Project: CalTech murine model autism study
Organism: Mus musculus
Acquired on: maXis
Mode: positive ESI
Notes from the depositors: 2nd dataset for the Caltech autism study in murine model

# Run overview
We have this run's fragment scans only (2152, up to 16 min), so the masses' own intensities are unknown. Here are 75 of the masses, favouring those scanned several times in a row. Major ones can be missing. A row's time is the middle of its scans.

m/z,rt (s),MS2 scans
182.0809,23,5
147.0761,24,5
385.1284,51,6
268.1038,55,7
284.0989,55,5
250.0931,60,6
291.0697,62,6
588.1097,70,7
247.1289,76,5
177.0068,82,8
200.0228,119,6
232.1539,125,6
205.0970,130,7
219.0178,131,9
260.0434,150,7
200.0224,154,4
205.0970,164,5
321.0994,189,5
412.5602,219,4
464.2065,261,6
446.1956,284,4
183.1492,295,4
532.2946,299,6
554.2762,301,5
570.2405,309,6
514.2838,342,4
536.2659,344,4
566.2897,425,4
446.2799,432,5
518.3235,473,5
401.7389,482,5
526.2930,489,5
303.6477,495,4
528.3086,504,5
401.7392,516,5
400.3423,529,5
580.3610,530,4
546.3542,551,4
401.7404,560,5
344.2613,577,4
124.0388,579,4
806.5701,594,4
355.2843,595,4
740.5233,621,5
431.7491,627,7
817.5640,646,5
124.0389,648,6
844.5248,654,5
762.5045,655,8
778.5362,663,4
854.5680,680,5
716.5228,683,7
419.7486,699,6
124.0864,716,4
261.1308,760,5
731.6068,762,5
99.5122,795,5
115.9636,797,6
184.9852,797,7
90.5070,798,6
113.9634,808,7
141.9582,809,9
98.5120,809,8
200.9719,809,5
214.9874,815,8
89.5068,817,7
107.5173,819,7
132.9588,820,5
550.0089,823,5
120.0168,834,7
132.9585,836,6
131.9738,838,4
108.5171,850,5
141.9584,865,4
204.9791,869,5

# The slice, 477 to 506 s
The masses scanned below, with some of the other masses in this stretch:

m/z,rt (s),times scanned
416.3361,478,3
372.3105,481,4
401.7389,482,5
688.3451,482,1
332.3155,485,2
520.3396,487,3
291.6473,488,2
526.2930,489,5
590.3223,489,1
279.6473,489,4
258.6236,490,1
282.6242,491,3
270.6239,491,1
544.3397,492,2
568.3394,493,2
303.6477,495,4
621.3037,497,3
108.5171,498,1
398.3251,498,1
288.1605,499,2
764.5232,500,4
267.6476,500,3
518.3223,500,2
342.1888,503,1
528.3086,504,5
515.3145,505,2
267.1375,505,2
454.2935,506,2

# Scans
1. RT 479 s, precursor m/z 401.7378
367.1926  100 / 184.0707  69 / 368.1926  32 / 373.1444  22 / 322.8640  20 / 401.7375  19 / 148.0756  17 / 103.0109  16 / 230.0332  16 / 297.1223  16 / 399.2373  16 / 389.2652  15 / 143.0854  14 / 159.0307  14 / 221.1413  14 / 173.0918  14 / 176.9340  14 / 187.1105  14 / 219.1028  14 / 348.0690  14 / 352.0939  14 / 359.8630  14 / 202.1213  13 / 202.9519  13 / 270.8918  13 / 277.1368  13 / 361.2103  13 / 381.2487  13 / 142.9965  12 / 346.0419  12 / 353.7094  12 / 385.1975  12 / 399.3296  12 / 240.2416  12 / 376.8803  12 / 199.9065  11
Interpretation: No formula scored well. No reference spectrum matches.

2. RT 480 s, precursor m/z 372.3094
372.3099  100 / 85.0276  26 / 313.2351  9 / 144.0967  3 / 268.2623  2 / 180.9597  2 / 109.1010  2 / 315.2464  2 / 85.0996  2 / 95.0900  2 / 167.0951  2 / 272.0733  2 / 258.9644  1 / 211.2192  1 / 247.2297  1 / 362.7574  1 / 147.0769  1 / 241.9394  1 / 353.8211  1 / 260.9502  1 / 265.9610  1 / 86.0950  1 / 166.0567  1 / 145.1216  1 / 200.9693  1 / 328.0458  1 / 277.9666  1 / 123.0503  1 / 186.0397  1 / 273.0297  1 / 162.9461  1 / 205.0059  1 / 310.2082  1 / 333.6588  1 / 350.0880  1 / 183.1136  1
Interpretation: Composition C21H42NO4+; not identified further. Likely class: Fatty Acyls.
Fragment ions: m/z 85.0276 C4H5O2+; m/z 109.1010 C8H13+; m/z 145.1216 C8H17O2+; m/z 268.2623 C17H34NO+; m/z 313.2351 C18H33O4+ (C3H9N lost); m/z 372.3099 C21H42NO4+ precursor

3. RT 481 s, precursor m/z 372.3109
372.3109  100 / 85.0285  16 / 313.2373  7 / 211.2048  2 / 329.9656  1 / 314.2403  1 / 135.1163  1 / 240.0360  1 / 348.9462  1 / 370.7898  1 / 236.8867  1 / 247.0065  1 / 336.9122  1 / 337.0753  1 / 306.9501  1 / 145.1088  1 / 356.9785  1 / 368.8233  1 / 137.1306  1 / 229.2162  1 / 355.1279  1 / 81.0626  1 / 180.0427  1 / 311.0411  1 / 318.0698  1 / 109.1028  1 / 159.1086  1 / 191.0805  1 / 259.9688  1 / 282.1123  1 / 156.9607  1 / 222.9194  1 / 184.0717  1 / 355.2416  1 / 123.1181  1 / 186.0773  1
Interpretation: Composition C21H42NO4+; not identified further. Likely class: Fatty Acyls.
Fragment ions: m/z 85.0285 C4H5O2+; m/z 135.1163 C10H15+; m/z 211.2048 C14H27O+; m/z 229.2162 C14H29O2+; m/z 313.2373 C18H33O4+ (C3H9N lost); m/z 372.3109 C21H42NO4+ precursor

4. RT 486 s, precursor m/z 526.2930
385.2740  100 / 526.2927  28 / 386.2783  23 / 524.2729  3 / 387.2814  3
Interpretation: Lipid: LPE 22:6 (C27H44NO7P, [M+H]+). Double-bond position and branching are not determined.
Fragment ions: m/z 385.2740 C25H37O3+; m/z 526.2927 C27H45NO7P+ precursor

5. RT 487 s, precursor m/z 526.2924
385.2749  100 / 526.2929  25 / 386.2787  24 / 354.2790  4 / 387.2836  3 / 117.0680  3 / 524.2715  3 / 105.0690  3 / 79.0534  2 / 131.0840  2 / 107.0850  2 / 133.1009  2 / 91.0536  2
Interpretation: [M+H]+ of LPE 22:6, C27H44NO7P (rule-based lipid annotation).
Fragment ions: m/z 385.2749 C25H37O3+; m/z 526.2929 C27H45NO7P+ precursor

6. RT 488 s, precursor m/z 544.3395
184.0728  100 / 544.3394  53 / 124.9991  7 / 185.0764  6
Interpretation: Likely formula C28H50NO7P ([M+H]+, ion C28H51NO7P+). Likely class: Glycerophospholipids.
Fragment ions: m/z 124.9991 C2H6O4P+; m/z 184.0728 C5H15NO4P+; m/z 544.3394 C28H51NO7P+ precursor

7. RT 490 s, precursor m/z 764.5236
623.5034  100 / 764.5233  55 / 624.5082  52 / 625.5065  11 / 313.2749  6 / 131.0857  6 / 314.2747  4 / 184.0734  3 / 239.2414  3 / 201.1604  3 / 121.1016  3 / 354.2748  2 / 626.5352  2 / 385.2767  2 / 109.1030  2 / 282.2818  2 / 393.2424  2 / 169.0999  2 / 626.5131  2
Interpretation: phosphatidylethanolamine; PE 38:6; C43H74NO8P; [M+H]+. Sum composition; the individual chains are not resolved.
Fragment ions: m/z 131.0857 C10H11+; m/z 313.2749 C19H37O3+; m/z 623.5034 C41H67O4+; m/z 624.5082 C37H71NO4P+; m/z 764.5233 C43H75NO8P+ precursor

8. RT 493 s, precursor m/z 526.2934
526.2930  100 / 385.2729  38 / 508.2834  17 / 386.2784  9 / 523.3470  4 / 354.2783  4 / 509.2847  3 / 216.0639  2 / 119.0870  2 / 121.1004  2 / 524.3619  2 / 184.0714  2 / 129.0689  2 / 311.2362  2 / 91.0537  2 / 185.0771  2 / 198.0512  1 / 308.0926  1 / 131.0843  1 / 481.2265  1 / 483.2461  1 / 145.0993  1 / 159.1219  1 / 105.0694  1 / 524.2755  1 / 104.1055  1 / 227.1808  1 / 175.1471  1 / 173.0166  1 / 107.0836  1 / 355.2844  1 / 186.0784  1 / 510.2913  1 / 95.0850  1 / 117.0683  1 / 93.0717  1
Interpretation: [M+H]+ of LPE 22:6, C27H44NO7P (rule-based lipid annotation). Double-bond position and branching are not determined.
Fragment ions: m/z 91.0537 C7H7+; m/z 121.1004 C9H13+; m/z 129.0689 C10H9+; m/z 311.2362 C22H31O+; m/z 385.2729 C25H37O3+; m/z 508.2834 C27H43NO6P+ (H2O lost); m/z 526.2930 C27H45NO7P+ precursor

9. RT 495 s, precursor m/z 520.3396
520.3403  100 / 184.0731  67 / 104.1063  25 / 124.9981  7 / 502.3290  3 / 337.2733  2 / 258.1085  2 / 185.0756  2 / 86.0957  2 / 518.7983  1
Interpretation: Lipid: LPC 18:2 (C26H50NO7P, [M+H]+).
Fragment ions: m/z 104.1063 C5H14NO+; m/z 184.0731 C5H15NO4P+; m/z 520.3403 C26H51NO7P+ precursor

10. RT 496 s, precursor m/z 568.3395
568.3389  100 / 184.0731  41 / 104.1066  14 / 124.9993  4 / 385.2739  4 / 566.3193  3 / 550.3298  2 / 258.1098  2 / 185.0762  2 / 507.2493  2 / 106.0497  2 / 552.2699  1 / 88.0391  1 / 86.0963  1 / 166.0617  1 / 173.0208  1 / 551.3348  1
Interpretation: Lipid: LPC 22:6 (C30H50NO7P, [M+H]+).
Fragment ions: m/z 104.1066 C5H14NO+; m/z 124.9993 C2H6O4P+; m/z 184.0731 C5H15NO4P+; m/z 258.1098 C8H21NO6P+; m/z 385.2739 C25H37O3+; m/z 550.3298 C30H49NO6P+ (H2O lost); m/z 568.3389 C30H51NO7P+ precursor

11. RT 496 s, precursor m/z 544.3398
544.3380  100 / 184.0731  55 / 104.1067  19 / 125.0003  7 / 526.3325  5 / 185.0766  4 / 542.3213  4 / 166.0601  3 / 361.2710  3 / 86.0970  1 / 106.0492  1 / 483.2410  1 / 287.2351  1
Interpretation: Level 3: LPC 20:4 | C28H50NO7P | [M+H]+.
Fragment ions: m/z 104.1067 C5H14NO+; m/z 125.0003 C2H6O4P+; m/z 184.0731 C5H15NO4P+; m/z 361.2710 C23H37O3+; m/z 544.3380 C28H51NO7P+ precursor

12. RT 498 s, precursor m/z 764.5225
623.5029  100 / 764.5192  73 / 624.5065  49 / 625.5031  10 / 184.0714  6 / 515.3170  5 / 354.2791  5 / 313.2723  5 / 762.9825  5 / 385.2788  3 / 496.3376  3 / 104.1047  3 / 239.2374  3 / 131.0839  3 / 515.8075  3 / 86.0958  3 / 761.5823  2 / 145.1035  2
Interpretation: Composition C43H75NO8P+; not identified further. Likely class: Glycerophospholipids.
Fragment ions: m/z 313.2723 C19H37O3+; m/z 354.2791 C24H36NO+; m/z 623.5029 C41H67O4+; m/z 764.5192 C43H75NO8P+ precursor

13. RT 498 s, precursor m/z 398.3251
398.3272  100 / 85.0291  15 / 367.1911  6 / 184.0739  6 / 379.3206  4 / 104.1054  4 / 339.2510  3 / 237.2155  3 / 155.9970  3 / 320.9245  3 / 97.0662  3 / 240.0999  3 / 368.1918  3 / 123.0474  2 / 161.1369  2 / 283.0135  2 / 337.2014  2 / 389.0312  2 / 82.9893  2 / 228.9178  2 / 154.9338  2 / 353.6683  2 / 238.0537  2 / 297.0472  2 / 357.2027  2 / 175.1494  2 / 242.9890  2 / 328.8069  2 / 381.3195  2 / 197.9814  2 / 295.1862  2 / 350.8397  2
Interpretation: Precursor loses C3H9N to 339.2510. No formula scored well. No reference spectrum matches.

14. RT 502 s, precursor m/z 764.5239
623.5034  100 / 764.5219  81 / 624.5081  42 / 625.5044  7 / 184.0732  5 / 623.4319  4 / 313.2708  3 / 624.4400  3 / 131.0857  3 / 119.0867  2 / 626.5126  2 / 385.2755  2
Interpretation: Composition C43H75NO8P+; not identified further. Likely class: Glycerophospholipids.
Fragment ions: m/z 184.0732 C5H15NO4P+; m/z 623.5034 C41H67O4+; m/z 764.5219 C43H75NO8P+ precursor

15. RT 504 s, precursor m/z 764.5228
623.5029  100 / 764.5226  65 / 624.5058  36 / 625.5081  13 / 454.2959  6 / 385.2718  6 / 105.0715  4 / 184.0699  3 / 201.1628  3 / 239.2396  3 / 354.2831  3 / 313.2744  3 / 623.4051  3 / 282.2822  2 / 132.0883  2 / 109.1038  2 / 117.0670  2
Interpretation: phosphatidylethanolamine; PE 38:6; C43H74NO8P; [M+H]+.
Fragment ions: m/z 454.2959 C28H40NO4+; m/z 623.5029 C41H67O4+; m/z 764.5226 C43H75NO8P+ precursor

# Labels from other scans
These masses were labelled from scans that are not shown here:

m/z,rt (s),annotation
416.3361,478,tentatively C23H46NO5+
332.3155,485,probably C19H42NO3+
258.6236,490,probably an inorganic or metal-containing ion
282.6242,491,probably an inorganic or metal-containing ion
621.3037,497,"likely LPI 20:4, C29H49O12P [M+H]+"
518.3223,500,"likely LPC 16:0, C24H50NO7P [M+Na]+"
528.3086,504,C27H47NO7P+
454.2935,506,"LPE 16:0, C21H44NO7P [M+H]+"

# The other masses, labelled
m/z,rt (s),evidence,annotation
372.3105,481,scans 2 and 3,C21H42NO4+
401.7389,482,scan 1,unassigned
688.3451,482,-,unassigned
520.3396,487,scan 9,"LPC 18:2, C26H50NO7P [M+H]+"
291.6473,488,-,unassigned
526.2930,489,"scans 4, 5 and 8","LPE 22:6, C27H44NO7P [M+H]+"
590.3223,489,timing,probably [M+Na]+ of the molecule that gives 568.3394 (LPC 22:6)
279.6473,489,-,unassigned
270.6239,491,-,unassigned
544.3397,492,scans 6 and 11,"LPC 20:4, C28H50NO7P [M+H]+"
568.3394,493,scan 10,"LPC 22:6, C30H50NO7P [M+H]+"
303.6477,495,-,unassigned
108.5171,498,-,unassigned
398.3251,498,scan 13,unassigned
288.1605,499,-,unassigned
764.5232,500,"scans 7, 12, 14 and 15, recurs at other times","PE 38:6, C43H74NO8P [M+H]+ (perhaps background, or a peak's tail)"
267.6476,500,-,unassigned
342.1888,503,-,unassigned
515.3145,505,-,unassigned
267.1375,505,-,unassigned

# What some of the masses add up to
- At 493 s, 2 masses probably come from one molecule, LPC 22:6 (C30H50NO7P): 568.3394 [M+H]+ and 590.3223 [M+Na]+.